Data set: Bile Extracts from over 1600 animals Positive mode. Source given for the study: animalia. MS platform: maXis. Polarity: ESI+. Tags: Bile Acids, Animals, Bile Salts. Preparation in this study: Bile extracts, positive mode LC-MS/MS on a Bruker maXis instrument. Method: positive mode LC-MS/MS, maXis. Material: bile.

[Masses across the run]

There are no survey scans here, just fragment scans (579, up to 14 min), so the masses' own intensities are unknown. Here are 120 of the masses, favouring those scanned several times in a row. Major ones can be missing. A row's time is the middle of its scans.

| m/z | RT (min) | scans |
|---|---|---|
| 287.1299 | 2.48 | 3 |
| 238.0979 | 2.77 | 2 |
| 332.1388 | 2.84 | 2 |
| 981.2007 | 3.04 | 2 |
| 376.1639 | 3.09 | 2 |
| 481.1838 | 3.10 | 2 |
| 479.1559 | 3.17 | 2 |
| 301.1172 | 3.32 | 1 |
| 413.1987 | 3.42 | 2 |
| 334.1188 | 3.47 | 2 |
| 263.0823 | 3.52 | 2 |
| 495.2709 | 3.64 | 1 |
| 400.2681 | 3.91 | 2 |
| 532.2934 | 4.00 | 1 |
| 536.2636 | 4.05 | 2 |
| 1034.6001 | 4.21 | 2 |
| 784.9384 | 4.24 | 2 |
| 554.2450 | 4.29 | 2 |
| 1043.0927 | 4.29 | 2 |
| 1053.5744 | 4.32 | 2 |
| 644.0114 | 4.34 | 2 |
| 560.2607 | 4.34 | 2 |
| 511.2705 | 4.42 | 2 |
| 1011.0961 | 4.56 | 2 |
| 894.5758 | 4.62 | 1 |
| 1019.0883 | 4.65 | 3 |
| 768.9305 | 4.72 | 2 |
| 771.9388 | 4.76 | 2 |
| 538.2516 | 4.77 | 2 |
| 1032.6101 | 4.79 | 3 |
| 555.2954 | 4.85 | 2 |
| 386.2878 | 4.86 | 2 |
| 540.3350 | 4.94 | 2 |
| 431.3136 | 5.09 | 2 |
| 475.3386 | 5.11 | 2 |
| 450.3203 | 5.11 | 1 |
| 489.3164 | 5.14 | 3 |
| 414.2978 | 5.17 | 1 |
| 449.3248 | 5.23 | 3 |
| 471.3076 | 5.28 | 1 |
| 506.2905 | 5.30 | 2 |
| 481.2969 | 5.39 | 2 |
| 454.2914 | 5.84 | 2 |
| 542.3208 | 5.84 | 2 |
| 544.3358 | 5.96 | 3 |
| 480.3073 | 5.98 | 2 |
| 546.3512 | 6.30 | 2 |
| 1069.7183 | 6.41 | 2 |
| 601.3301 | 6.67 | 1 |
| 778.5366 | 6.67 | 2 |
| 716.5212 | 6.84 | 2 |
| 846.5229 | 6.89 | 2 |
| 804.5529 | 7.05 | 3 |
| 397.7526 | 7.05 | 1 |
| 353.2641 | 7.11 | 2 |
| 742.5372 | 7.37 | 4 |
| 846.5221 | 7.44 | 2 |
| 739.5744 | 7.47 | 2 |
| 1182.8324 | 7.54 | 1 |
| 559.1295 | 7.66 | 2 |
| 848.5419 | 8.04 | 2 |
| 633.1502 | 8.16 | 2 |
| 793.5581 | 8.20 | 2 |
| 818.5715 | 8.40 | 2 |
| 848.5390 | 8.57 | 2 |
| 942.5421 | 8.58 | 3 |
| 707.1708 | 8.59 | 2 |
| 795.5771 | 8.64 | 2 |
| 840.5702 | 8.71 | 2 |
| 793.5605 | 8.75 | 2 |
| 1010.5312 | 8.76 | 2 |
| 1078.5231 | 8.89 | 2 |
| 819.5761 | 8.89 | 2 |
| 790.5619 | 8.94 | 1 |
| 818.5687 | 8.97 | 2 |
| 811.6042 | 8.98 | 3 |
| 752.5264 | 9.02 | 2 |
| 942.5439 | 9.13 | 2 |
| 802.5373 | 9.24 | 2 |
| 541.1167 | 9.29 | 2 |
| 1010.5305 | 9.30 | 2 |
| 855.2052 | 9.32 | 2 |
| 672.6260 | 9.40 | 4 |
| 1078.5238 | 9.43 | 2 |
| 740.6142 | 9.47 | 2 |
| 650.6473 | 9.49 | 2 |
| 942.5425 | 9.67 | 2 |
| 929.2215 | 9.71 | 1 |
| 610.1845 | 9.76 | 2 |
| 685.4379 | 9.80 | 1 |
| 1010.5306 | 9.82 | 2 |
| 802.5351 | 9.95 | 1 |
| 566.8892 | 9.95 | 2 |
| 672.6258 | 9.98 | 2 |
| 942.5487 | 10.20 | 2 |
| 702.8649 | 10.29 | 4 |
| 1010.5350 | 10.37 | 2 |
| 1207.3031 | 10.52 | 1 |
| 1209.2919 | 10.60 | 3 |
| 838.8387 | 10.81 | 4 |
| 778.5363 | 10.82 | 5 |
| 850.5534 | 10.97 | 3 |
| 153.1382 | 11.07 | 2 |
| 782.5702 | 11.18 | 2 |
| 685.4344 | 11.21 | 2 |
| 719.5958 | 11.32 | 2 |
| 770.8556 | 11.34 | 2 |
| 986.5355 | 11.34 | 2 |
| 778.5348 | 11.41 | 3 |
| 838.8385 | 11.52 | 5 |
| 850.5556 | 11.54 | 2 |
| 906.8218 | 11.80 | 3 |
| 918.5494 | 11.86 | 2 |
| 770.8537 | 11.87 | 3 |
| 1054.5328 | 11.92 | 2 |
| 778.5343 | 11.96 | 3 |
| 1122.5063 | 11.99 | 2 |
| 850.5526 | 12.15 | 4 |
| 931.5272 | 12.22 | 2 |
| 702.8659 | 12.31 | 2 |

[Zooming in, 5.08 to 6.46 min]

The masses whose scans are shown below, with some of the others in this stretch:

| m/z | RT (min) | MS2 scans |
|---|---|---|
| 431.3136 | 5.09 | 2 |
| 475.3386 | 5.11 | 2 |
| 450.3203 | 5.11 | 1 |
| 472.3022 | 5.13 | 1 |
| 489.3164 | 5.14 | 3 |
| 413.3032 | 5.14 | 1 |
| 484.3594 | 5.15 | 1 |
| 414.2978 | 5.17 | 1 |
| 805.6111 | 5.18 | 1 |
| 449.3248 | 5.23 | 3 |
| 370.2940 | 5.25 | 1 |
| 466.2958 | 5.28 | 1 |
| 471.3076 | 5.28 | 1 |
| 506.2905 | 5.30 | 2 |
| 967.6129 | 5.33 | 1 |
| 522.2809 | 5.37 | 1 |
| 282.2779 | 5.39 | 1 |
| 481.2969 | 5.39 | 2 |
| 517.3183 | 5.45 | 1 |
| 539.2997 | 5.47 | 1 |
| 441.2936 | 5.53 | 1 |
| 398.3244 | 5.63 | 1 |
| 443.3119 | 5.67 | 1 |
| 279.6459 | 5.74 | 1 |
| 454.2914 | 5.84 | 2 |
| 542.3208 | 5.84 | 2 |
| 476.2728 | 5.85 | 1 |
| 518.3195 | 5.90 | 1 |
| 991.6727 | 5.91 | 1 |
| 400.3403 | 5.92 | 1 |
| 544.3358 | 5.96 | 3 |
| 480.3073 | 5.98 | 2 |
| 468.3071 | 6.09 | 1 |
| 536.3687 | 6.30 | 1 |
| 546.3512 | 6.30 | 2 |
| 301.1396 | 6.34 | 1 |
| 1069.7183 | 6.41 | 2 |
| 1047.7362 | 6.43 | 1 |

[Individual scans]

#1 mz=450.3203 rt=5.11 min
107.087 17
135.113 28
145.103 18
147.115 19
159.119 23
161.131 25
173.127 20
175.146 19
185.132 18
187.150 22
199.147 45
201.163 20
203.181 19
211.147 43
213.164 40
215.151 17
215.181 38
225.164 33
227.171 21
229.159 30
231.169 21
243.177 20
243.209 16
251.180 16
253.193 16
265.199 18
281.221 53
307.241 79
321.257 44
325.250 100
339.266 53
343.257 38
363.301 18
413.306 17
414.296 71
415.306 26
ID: Peaks explained: 414.296 C26H40NO3+, 325.250 C23H33O+, 307.241 C23H31+. Ion C26H44NO5+, likely [M+H]+ of C26H43NO5; structure open. Class: Steroids and steroid derivatives.
Possible structures for C26H43NO5 [M+H]+ (probability): CC(NC(=O)CC(C)C1CCC2C3CCC4CC(O)CCC4(C)C3CC(O)C12C)C(=O)O (in silico): 0.07 | CC(NC(=O)CC(C)C1CCC2C3C(O)CC4CC(O)CCC4(C)C3CCC12C)C(=O)O (in silico): 0.04 | other: 0.89

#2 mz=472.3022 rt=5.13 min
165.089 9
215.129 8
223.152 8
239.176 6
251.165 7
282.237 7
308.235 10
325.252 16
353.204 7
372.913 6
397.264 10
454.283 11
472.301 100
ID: Comes out with scan 1, and the two masses fit one molecule, C26H43NO5, as [M+H]+ there and [M+Na]+ here. Tentatively glycodeoxycholic acid, CC(CCC(=O)NCC(=O)O)C1CCC2C3CCC4CC(O)CCC4(C)C3CC(O)C12C or a related isomer (C26H43NO5, [M+Na]+). Class: Steroids and steroid derivatives. This scan alone may not settle the call.
Possible structures for C26H43NO5 [M+Na]+ (probability): glycodeoxycholic acid, CC(CCC(=O)NCC(=O)O)C1CCC2C3CCC4CC(O)CCC4(C)C3CC(O)C12C: 0.23 | CC(=O)NC1CCC2(C)C(C1)CC(O)C1C2CC(O)C2(C)C(C(C)CCC(=O)O)CCC12: 0.04 | CNC(=O)OC1CCC2(C)C(CCC3C2CC(O)C2(C)C(C(C)CCC(=O)O)CCC32)C1: 0.03 | Glycohyodeoxycholic acid, CC(CCC(=O)NCC(=O)O)C1CCC2C3CC(O)C4CC(O)CCC4(C)C3CCC12C: 0.03 | other: 0.67

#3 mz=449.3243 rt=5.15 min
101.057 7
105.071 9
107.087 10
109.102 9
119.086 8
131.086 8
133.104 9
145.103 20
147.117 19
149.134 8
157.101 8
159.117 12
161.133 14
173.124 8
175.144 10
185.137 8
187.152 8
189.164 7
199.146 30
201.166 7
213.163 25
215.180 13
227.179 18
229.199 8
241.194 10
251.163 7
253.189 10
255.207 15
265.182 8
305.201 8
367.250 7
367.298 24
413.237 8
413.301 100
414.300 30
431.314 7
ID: Assigned ions: 413.301 C27H41O3+, 199.146 C15H19+. Ion formula C27H45O5+; adduct and structure open. Class: Steroids and steroid derivatives.

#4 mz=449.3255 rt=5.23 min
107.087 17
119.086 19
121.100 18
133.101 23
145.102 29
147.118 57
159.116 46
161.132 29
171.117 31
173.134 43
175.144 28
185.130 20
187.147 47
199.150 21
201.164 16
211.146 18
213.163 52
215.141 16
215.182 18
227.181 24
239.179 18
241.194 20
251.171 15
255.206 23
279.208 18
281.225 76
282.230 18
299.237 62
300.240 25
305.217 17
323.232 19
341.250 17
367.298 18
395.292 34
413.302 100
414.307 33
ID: Ion formula C27H45O5+; adduct and structure open. Class: Steroids and steroid derivatives.

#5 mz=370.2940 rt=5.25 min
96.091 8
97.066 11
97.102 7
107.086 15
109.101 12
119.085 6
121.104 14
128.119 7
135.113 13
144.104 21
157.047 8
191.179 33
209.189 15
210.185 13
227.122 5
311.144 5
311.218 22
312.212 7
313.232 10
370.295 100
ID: Assigned product ions: 311.218 C18H31O4+, 191.179 C14H23+. Ion formula C21H40NO4+; adduct and structure open.

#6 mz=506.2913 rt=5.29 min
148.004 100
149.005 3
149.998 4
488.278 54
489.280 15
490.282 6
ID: Ion C26H45NNaO5S+, likely [M+Na]+ of C26H45NO5S; structure open. Class: Steroids and steroid derivatives.
Possible structures for C26H45NO5S [M+Na]+ (probability): CC(CCC(=O)NCCS(=O)(=O)O)C1CCC2C3C(O)CC4CCCCC4(C)C3CCC12C: 0.08 | CC(CCC(=O)NCCS(=O)(=O)O)C1CCC2C3CCC4CC(O)CCC4(C)C3CC(C)C12: 0.04 | other: 0.88

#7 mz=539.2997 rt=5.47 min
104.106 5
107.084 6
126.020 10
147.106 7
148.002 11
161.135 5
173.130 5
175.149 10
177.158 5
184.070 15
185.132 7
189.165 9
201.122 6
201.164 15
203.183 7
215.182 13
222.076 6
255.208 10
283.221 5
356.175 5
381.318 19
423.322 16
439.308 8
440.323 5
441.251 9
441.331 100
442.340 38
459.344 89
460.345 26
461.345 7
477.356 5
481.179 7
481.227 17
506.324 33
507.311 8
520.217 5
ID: Ion C27H48NaO7S+, likely [M+Na]+ of C27H48O7S; structure open. Class: Steroids and steroid derivatives.

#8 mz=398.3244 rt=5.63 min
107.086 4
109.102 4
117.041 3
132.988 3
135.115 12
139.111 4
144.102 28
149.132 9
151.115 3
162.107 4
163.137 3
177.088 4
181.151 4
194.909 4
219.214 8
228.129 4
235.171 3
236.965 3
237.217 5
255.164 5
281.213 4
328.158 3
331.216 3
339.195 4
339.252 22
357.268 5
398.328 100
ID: Ion formula C23H44NO4+; adduct and structure open. Class: Fatty Acyls.

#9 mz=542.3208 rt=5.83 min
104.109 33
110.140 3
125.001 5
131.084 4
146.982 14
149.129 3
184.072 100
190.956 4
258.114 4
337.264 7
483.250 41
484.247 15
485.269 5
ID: Ion formula C26H50NNaO7P+; adduct and structure open. Class: Glycerophospholipids.

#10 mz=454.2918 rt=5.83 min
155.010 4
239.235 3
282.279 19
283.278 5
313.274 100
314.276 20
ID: Level 3: LPE 16:0 | C21H44NO7P | [M+H]+.

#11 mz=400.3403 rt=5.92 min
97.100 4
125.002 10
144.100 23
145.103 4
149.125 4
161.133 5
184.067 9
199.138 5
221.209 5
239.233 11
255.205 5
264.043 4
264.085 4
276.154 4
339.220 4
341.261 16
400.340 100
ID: Fragment formulas: 161.133 C12H17+, 144.100 C7H14NO2+, 97.100 C7H13+. Ion formula C23H46NO4+; adduct and structure open.

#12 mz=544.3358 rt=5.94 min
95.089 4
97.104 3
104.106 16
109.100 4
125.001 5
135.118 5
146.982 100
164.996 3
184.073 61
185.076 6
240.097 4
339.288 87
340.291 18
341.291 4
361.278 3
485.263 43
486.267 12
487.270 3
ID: Assigned ions: 485.263 C23H43NaO7P+, 135.118 C10H15+, 104.106 C5H14NO+. Ion C26H52NNaO7P+, likely [M+Na]+ of C26H52NO7P; structure open. Class: Glycerophospholipids.

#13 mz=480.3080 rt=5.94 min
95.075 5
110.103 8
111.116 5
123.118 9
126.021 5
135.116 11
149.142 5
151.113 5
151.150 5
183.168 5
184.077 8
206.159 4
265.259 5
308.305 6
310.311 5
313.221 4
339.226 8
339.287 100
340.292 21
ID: Peaks explained: 339.287 C21H39O3+, 339.226 C16H36O5P+, 184.077 C12H10NO+, 135.116 C10H15+, 123.118 C9H15+, 111.116 C8H15+. Ion formula C23H47NO7P+; adduct and structure open. Class: Glycerophospholipids.

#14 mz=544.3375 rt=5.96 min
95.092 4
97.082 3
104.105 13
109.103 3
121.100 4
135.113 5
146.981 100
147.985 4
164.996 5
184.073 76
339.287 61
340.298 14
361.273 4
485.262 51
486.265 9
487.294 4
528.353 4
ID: Ion C26H52NNaO7P+, likely [M+Na]+ of C26H52NO7P; structure open. Class: Glycerophospholipids.

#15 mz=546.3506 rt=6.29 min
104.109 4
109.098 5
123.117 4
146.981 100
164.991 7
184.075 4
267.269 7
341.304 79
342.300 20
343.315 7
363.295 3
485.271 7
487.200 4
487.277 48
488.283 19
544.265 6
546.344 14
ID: Fragments: 487.277 C23H45NaO7P+, 342.300 C20H40NO3+, 341.304 C21H41O3+, 267.269 C18H35O+, 164.991 C2H7NaO5P+, 146.981 C2H5NaO4P+. Probably LPC 18:0, C26H54NO7P, as [M+Na]+.

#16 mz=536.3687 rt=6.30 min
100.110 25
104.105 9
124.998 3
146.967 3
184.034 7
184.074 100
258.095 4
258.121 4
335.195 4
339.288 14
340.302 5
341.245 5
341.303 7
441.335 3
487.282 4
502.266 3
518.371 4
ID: Fragments: 341.303 C21H41O3+, 341.245 C16H38O5P+, 340.302 C24H38N+, 339.288 C21H39O3+. Probably LPC 19:1, C27H54NO7P, as [M+H]+.

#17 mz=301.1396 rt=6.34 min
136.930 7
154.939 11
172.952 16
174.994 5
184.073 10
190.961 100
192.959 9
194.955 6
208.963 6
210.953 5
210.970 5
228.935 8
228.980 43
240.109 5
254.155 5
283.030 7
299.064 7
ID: Tentative composition C16H22NaO4+. Another ion of the same compound would help confirm this. Some main peaks are unassigned, so the spectrum may be mixed.

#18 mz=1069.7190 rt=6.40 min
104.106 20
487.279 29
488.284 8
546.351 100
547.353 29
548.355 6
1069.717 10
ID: Ion formula C52H108N2NaO14P2+; adduct and structure open. Some main peaks are unassigned, so the spectrum may be mixed.

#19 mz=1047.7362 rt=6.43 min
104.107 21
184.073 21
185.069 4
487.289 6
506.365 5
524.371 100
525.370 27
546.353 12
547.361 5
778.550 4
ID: Ion formula C52H109N2O14P2+; adduct and structure open. Some main peaks are unassigned, so the spectrum may be mixed.

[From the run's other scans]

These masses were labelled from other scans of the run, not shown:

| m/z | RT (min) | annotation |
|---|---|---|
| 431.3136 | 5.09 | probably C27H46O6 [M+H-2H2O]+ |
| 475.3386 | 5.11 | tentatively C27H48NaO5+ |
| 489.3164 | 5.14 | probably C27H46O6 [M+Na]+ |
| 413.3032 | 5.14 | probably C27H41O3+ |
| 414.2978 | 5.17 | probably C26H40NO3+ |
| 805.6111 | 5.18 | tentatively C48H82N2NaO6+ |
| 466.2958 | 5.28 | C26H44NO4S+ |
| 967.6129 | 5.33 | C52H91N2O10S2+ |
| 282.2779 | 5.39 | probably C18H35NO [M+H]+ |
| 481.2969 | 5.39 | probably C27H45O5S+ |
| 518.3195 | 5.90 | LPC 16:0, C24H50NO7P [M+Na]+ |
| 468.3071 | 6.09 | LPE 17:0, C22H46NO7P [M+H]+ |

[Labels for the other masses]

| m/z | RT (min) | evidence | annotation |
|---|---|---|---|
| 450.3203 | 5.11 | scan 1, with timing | probably [M+H]+ of the molecule that gives 472.3022 (tentatively glycodeoxycholic acid or an isomer) |
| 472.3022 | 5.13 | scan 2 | tentatively glycodeoxycholic acid or an isomer, C26H43NO5 [M+Na]+ |
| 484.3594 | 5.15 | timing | probably [M+NH4]+ of the molecule that gives 489.3164 (C27H46O6) |
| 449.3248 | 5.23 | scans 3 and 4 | C27H45O5+ |
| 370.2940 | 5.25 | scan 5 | C21H40NO4+ |
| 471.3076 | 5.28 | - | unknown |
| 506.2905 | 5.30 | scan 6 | probably C26H45NO5S [M+Na]+ |
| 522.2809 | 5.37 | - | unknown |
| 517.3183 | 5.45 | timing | probably [M+H]+ of the molecule that gives 539.2997 (C27H48O7S) |
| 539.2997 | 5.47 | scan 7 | probably C27H48O7S [M+Na]+ |
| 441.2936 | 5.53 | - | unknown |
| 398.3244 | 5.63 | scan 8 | C23H44NO4+ |
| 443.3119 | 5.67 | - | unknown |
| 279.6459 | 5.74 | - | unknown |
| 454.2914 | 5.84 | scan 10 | LPE 16:0, C21H44NO7P [M+H]+ |
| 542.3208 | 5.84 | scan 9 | C26H50NNaO7P+ |
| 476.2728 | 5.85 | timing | probably [M+Na]+ of the molecule that gives 454.2914 (LPE 16:0) |
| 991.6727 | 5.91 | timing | probably [2M+H]+ of the molecule that gives 518.3195 (LPC 16:0) |
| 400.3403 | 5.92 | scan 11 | probably C23H46NO4+ |
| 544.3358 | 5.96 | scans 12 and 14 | probably C26H52NO7P [M+Na]+ |
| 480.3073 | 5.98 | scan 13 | C23H47NO7P+ |
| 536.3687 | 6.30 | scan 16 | likely LPC 19:1, C27H54NO7P [M+H]+ |
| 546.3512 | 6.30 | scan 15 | likely LPC 18:0, C26H54NO7P [M+Na]+ |
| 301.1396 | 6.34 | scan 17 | tentatively C16H22NaO4+ (the spectrum may be mixed) |
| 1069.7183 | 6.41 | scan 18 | probably C52H108N2NaO14P2+ (the spectrum may be mixed) |
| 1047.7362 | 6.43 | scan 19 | probably C52H109N2O14P2+ (the spectrum may be mixed) |

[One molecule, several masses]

- At 5.13 min, 2 masses probably come from one molecule, tentatively glycodeoxycholic acid or an isomer (C26H43NO5): 472.3022 [M+Na]+ and 450.3203 [M+H]+.
- At 5.14 min, 2 masses probably come from one molecule, C27H46O6: 489.3164 [M+Na]+ and 484.3594 [M+NH4]+.
- At 5.47 min, 2 masses probably come from one molecule, C27H48O7S: 539.2997 [M+Na]+ and 517.3183 [M+H]+.
- At 5.84 min, 2 masses probably come from one molecule, LPE 16:0 (C21H44NO7P): 454.2914 [M+H]+ and 476.2728 [M+Na]+.
- At 5.90 min, 2 masses probably come from one molecule, LPC 16:0 (C24H50NO7P): 518.3195 [M+Na]+ and 991.6727 [2M+H]+.